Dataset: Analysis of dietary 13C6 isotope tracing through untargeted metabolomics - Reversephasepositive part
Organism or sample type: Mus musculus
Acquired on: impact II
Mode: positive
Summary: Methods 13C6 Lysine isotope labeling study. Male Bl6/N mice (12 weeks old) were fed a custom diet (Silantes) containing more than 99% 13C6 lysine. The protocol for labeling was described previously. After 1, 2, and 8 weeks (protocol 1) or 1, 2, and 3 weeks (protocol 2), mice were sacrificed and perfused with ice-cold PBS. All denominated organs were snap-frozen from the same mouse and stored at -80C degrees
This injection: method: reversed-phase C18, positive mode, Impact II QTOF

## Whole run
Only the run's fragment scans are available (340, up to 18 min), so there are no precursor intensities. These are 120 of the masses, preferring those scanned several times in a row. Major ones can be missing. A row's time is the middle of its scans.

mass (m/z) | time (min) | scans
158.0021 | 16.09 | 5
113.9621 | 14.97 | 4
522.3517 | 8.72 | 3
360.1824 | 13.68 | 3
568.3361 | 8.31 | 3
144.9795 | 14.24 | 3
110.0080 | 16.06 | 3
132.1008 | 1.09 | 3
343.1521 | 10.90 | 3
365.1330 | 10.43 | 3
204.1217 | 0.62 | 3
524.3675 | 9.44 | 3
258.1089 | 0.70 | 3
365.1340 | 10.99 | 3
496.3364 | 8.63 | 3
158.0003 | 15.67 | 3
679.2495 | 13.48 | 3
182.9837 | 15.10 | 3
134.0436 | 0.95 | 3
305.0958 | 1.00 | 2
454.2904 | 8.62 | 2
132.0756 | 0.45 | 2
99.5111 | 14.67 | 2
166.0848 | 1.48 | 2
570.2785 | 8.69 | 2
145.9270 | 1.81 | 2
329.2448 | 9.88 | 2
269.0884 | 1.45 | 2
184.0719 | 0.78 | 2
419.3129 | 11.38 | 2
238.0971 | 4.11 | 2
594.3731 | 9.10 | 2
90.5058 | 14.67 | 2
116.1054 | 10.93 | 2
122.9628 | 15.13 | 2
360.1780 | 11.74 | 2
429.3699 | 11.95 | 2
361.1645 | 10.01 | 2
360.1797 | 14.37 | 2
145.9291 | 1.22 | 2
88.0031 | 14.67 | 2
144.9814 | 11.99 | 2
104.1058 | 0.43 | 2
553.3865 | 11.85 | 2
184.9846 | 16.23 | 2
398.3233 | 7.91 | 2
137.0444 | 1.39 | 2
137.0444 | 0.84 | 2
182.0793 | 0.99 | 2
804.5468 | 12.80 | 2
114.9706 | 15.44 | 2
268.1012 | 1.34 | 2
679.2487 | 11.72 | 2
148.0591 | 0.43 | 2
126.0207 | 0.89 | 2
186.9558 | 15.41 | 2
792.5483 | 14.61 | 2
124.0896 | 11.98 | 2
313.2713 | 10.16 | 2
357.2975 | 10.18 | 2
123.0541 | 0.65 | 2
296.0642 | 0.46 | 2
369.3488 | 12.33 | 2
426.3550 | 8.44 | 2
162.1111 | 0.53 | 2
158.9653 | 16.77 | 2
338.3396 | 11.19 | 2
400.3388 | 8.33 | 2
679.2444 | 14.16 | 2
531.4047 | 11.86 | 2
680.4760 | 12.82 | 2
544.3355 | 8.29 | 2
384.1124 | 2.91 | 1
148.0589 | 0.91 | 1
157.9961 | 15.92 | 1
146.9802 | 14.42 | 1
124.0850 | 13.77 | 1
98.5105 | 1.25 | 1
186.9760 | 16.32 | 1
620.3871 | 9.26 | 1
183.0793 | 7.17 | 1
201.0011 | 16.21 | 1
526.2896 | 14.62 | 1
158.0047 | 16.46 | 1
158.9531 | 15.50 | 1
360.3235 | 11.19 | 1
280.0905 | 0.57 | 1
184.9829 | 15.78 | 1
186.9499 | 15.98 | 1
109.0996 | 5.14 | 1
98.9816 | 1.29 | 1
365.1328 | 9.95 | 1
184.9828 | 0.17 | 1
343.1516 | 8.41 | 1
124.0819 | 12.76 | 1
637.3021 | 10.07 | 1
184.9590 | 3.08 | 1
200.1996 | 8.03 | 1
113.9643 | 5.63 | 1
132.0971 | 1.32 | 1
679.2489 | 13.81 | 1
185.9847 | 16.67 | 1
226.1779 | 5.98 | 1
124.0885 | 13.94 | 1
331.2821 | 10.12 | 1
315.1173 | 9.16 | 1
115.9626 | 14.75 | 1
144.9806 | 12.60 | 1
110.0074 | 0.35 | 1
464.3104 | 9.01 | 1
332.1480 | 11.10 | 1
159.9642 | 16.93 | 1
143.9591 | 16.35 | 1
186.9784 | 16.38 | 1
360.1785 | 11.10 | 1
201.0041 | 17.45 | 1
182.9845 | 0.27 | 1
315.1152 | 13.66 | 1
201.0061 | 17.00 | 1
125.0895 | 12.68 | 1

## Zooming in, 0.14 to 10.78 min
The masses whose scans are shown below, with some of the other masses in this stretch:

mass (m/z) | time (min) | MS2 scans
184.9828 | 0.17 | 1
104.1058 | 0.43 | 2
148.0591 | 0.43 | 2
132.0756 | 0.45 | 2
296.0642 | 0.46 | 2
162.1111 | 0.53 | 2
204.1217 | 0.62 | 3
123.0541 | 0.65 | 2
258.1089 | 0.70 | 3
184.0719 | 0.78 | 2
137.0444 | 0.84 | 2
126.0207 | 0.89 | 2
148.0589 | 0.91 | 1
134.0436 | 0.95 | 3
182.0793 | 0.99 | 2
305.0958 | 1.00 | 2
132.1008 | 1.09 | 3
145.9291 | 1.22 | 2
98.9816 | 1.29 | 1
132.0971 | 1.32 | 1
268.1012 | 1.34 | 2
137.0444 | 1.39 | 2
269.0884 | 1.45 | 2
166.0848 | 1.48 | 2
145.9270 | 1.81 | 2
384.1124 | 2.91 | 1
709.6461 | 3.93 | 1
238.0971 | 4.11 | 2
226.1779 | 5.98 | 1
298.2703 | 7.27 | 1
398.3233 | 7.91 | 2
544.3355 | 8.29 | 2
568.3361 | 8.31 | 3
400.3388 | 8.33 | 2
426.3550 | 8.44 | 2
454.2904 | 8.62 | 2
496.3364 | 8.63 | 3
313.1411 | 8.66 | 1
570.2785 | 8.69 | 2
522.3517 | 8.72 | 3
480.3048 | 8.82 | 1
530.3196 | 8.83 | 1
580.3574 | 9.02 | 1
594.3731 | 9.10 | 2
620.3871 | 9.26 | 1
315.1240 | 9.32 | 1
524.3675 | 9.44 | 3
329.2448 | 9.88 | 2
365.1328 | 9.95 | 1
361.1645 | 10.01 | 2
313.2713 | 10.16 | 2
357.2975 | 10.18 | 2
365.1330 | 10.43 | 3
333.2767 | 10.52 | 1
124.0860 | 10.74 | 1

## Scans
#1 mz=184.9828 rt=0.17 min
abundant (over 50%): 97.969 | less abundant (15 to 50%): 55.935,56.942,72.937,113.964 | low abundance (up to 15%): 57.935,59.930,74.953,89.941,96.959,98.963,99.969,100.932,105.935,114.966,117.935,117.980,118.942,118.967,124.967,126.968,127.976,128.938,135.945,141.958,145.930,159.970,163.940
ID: Likely inorganic or metal-containing ion.

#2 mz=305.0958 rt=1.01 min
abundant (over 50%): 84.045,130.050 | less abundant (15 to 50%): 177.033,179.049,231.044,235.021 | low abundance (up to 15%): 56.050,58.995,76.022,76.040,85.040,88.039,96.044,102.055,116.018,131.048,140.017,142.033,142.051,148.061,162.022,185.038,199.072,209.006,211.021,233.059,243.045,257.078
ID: C11H17N2O8+; most likely C11H16N2O8 as [M+H]+. No structure assigned.
Ranked candidates for C11H16N2O8 [M+H]+: spaglumic acid, CC(=O)NC(CC(=O)O)C(=O)NC(CCC(=O)O)C(=O)O (0.13); CC(=O)NC(CC(=O)NC(CCC(=O)O)C(=O)O)C(=O)O (0.08); something else (0.79)
Peak formulas, by exact mass: m/z 257.078 C10H13N2O6+ (CH4O2 lost); m/z 235.021 C6H7N2O8+ (C5H10 lost); m/z 211.021 C4H7N2O8+ (C7H10 lost); m/z 199.072 C8H11N2O4+ (C3H6O4 lost); m/z 148.061 C5H10NO4+ (C6H7NO4 lost); m/z 142.051 C6H8NO3+ (C5H9NO5 lost); m/z 130.050 C5H8NO3+ (C6H9NO5 lost); m/z 102.055 C4H8NO2+; m/z 96.044 C5H6NO+; m/z 88.039 C3H6NO2+; m/z 85.040 C3H5N2O+; m/z 84.045 C4H6NO+; m/z 76.040 C2H6NO2+; m/z 56.050 C3H6N+

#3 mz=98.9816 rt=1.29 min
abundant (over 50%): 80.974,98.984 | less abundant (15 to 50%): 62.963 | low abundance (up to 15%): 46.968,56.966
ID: Likely inorganic or metal-containing ion.

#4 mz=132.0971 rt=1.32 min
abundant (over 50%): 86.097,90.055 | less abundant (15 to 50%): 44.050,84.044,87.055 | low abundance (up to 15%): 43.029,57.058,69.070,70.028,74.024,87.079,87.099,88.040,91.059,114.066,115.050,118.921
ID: No confident formula. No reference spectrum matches.

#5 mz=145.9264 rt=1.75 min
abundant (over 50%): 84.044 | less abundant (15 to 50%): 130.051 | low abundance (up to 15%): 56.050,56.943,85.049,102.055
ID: No confident formula. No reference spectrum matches.

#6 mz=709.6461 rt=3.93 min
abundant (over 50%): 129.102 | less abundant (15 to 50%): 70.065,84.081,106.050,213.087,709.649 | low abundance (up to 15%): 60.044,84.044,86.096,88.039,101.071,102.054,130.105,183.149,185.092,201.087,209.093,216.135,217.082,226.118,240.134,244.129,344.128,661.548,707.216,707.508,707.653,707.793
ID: Low-mass fragments fit 106.050 C3H8NO3+, 102.054 C4H8NO2+, 101.071 C4H9N2O+, 86.096 C5H12N+, 84.081 C5H10N+, 84.044 C4H6NO+, 70.065 C4H8N+, 60.044 C2H6NO+. No confident formula. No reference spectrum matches.

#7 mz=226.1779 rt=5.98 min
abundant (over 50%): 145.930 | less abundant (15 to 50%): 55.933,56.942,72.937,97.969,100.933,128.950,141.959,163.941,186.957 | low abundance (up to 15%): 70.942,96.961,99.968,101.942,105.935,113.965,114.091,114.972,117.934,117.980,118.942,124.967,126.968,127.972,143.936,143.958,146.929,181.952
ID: Likely inorganic or metal-containing ion.

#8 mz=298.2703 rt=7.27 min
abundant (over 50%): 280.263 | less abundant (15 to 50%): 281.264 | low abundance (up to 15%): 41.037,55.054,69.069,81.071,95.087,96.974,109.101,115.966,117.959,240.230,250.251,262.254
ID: A weak lead: SPB 18:2;O2, C18H35NO2, [M+H]+.
Peak formulas, by exact mass: m/z 280.263 C18H34NO+ (H2O lost); m/z 262.254 C18H32N+ (2 H2O lost); m/z 109.101 C8H13+ (C10H23NO2 lost); m/z 95.087 C7H11+; m/z 69.069 C5H9+; m/z 55.054 C4H7+

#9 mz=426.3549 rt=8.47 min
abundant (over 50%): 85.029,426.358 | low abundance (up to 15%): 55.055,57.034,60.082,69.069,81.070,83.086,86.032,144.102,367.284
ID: Ion formula C25H48NO4+; adduct and structure open.
Peak formulas, by exact mass: m/z 426.358 C25H48NO4+ precursor; m/z 367.284 C22H39O4+ (C3H9N lost); m/z 144.102 C7H14NO2+; m/z 85.029 C4H5O2+; m/z 60.082 C3H10N+; m/z 57.034 C3H5O+; m/z 55.055 C4H7+

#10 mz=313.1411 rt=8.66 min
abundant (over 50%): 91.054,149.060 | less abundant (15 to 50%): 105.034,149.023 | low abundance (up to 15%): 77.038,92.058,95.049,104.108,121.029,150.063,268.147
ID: C19H21O4+; most likely C19H20O4 as [M+H]+. No structure assigned.
Ranked candidates for C19H20O4 [M+H]+: Neopentyl glycol dibenzoate, CC(C)(COC(=O)c1ccccc1)COC(=O)c1ccccc1 (0.19); Benzyl butyl phthalate, CCCCOC(=O)c1ccccc1C(=O)OCc1ccccc1 (0.09); something else (0.72)
Peak formulas, by exact mass: m/z 149.060 C9H9O2+ (C10H12O2 lost); m/z 149.023 C8H5O3+ (C11H16O lost); m/z 105.034 C7H5O+; m/z 95.049 C6H7O+; m/z 91.054 C7H7+; m/z 77.038 C6H5+

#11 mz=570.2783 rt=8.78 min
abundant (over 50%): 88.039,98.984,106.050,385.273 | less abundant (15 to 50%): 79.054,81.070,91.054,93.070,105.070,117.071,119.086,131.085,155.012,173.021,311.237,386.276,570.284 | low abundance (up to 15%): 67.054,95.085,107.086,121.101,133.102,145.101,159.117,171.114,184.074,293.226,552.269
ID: Tentative: LPS 22:6 (C28H44NO9P, [M+H]+). Double-bond position and branching are not determined. Compound class: lysophosphatidylserine.
Peak formulas, by exact mass: m/z 570.284 C28H45NO9P+ precursor; m/z 173.021 C3H10O6P+; m/z 159.117 C12H15+; m/z 145.101 C11H13+; m/z 133.102 C10H13+; m/z 131.085 C10H11+; m/z 121.101 C9H13+; m/z 119.086 C9H11+; m/z 117.071 C9H9+; m/z 107.086 C8H11+; m/z 106.050 C3H8NO3+; m/z 105.070 C8H9+; m/z 98.984 H4O4P+; m/z 95.085 C7H11+; m/z 93.070 C7H9+; m/z 91.054 C7H7+

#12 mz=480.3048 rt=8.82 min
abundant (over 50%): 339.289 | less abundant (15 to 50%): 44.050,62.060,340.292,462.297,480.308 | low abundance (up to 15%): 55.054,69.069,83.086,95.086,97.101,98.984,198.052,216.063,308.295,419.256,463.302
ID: Fragments are those of a lysophosphatidylethanolamine. Mass fits LPE 18:1, C23H46NO7P, as [M+H]+. The chain is known only by its carbons and double bonds.
Peak formulas, by exact mass: m/z 480.308 C23H47NO7P+ precursor; m/z 462.297 C23H45NO6P+ (H2O lost); m/z 419.256 C21H40O6P+ (C2H7NO lost); m/z 339.289 C21H39O3+ (C2H8NO4P lost); m/z 308.295 C20H38NO+ (C3H9O6P lost); m/z 216.063 C5H15NO6P+; m/z 198.052 C5H13NO5P+; m/z 98.984 H4O4P+; m/z 97.101 C7H13+; m/z 95.086 C7H11+; m/z 83.086 C6H11+; m/z 69.069 C5H9+; m/z 62.060 C2H8NO+; m/z 44.050 C2H6N+

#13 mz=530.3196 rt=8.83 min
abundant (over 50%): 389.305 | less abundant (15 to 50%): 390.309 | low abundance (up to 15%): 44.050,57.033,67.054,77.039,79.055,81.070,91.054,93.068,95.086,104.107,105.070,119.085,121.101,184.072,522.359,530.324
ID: Ion formula C27H49NO7P+; adduct and structure open. Likely class: Glycerophospholipids.
Peak formulas, by exact mass: m/z 530.324 C27H49NO7P+ precursor; m/z 389.305 C25H41O3+ (C2H8NO4P lost); m/z 121.101 C9H13+; m/z 105.070 C8H9+; m/z 104.107 C5H14NO+; m/z 95.086 C7H11+; m/z 91.054 C7H7+; m/z 81.070 C6H9+; m/z 79.055 C6H7+; m/z 67.054 C5H7+; m/z 44.050 C2H6N+

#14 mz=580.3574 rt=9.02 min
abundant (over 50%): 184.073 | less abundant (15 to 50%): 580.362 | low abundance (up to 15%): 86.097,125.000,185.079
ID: C28H55NO9P+; most likely C28H54NO9P as [M+H]+. No structure assigned. Likely class: Glycerophospholipids.
Peak formulas, by exact mass: m/z 580.362 C28H55NO9P+ precursor; m/z 184.073 C5H15NO4P+; m/z 125.000 C2H6O4P+; m/z 86.097 C5H12N+

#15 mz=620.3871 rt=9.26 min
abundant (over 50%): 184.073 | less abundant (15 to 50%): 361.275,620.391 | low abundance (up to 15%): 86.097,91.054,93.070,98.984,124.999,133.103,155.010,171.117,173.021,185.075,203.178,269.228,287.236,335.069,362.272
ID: Ion formula C31H59NO9P+; adduct and structure open. Likely class: Glycerophospholipids.
Peak formulas, by exact mass: m/z 620.391 C31H59NO9P+ precursor; m/z 361.275 C23H37O3+; m/z 287.236 C20H31O+; m/z 269.228 C20H29+; m/z 184.073 C5H15NO4P+; m/z 124.999 C2H6O4P+; m/z 98.984 H4O4P+; m/z 93.070 C7H9+; m/z 91.054 C7H7+; m/z 86.097 C5H12N+

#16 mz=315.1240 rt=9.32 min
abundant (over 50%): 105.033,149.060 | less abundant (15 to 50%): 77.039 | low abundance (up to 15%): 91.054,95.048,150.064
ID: Low-mass fragments fit 91.054 C7H7+, 77.039 C6H5+. No confident formula. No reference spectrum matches.

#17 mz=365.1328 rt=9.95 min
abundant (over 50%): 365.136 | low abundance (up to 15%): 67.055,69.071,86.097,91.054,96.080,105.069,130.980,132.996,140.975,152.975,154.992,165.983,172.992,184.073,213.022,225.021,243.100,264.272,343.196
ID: Low-mass fragments fit 91.054 C7H7+, 86.097 C5H12N+, 69.071 C5H9+, 67.055 C5H7+. No confident formula. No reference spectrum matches.

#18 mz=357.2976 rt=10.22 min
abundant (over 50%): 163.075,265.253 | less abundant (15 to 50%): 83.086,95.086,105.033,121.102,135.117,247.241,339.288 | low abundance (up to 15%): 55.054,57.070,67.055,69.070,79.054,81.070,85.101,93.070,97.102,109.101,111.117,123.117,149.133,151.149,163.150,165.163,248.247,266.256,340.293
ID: Tentative: MG 18:1 (C21H40O4, [M+H]+). Belongs to monoacylglycerol.
Peak formulas, by exact mass: m/z 339.288 C21H39O3+ (H2O lost); m/z 265.253 C18H33O+ (C3H8O3 lost); m/z 247.241 C18H31+; m/z 165.163 C12H21+ (C9H20O4 lost); m/z 151.149 C11H19+; m/z 149.133 C11H17+; m/z 135.117 C10H15+; m/z 123.117 C9H15+; m/z 121.102 C9H13+; m/z 111.117 C8H15+; m/z 109.101 C8H13+; m/z 97.102 C7H13+; m/z 95.086 C7H11+; m/z 93.070 C7H9+; m/z 85.101 C6H13+; m/z 83.086 C6H11+; m/z 81.070 C6H9+; m/z 79.054 C6H7+; m/z 69.070 C5H9+; m/z 67.055 C5H7+; m/z 57.070 C4H9+; m/z 55.054 C4H7+

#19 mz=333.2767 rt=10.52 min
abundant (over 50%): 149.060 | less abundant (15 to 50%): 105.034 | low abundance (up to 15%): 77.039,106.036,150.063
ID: Level 4: C22H36O2 | [M+H]+.
Peak formulas, by exact mass: m/z 149.060 C9H9O2+ (C13H28 lost); m/z 105.034 C7H5O+; m/z 77.039 C6H5+

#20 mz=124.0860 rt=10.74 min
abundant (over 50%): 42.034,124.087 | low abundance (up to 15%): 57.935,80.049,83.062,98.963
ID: C6H10N3+; most likely C6H9N3 as [M+H]+. No structure assigned.
Ranked candidates for C6H9N3 [M+H]+: 2,4,6-trimethyl-1,3,5-triazine, Cc1nc(C)nc(C)n1 (0.21); 3,3'-Iminobispropanenitrile, N#CCCNCCC#N (0.03); something else (0.76)
Peak formulas, by exact mass: m/z 124.087 C6H10N3+ precursor; m/z 80.049 C5H6N+ (CH4N2 lost); m/z 42.034 C2H4N+ (C4H6N2 lost)

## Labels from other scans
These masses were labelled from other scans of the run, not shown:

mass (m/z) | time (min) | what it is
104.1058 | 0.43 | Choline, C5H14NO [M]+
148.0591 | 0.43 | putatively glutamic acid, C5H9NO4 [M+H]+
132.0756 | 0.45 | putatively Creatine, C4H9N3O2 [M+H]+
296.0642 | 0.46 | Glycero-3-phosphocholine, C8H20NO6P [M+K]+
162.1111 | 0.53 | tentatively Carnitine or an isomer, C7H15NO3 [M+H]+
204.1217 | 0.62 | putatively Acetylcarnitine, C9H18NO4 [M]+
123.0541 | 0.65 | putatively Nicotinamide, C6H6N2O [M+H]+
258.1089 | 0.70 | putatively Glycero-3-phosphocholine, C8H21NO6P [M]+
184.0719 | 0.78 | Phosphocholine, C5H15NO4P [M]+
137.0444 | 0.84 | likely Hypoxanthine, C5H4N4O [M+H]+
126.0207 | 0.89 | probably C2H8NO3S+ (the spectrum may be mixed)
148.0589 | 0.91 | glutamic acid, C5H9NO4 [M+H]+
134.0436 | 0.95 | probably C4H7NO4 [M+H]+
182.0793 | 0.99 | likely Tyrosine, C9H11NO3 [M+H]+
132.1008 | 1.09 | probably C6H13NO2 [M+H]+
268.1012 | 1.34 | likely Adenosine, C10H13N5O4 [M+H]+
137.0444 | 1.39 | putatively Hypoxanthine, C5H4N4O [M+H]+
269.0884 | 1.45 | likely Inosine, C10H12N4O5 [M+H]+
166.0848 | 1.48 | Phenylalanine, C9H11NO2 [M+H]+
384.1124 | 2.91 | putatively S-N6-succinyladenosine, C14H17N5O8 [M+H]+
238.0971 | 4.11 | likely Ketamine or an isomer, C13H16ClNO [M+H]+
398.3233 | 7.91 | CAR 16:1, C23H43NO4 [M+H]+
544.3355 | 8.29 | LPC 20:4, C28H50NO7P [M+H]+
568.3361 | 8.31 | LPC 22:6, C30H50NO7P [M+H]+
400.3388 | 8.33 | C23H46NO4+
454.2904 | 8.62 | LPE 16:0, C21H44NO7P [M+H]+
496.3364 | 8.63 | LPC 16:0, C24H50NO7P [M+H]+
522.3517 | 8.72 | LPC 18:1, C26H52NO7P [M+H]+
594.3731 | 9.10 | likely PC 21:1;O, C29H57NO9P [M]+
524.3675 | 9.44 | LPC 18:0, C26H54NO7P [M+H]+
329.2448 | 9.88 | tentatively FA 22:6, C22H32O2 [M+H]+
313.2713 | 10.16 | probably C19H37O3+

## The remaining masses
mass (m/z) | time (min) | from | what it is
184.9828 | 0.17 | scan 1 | probably an inorganic or metal-containing ion
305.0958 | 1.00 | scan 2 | probably C11H16N2O8 [M+H]+
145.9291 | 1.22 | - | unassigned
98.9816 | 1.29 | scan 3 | probably an inorganic or metal-containing ion
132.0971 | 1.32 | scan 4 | unassigned
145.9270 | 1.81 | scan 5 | unassigned
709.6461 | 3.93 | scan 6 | unassigned
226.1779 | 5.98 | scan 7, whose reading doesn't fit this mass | unassigned
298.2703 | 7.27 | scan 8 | tentatively SPB 18:2;O2, C18H35NO2 [M+H]+
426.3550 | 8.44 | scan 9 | C25H48NO4+
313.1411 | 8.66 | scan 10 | probably C19H20O4 [M+H]+
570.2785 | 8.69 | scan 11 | tentatively LPS 22:6 or an isomer, C28H44NO9P [M+H]+
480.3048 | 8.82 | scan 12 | LPE 18:1, C23H46NO7P [M+H]+
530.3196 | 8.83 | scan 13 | C27H49NO7P+
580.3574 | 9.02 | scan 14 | probably C28H54NO9P [M+H]+
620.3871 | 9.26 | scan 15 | C31H59NO9P+
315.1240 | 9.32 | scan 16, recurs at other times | unassigned (perhaps background, or a peak's tail)
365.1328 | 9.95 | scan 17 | unassigned
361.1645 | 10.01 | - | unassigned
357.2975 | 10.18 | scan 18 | tentatively MG 18:1 or an isomer, C21H40O4 [M+H]+
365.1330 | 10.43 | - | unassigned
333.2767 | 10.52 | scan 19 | probably C22H36O2 [M+H]+
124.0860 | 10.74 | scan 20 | probably C6H9N3 [M+H]+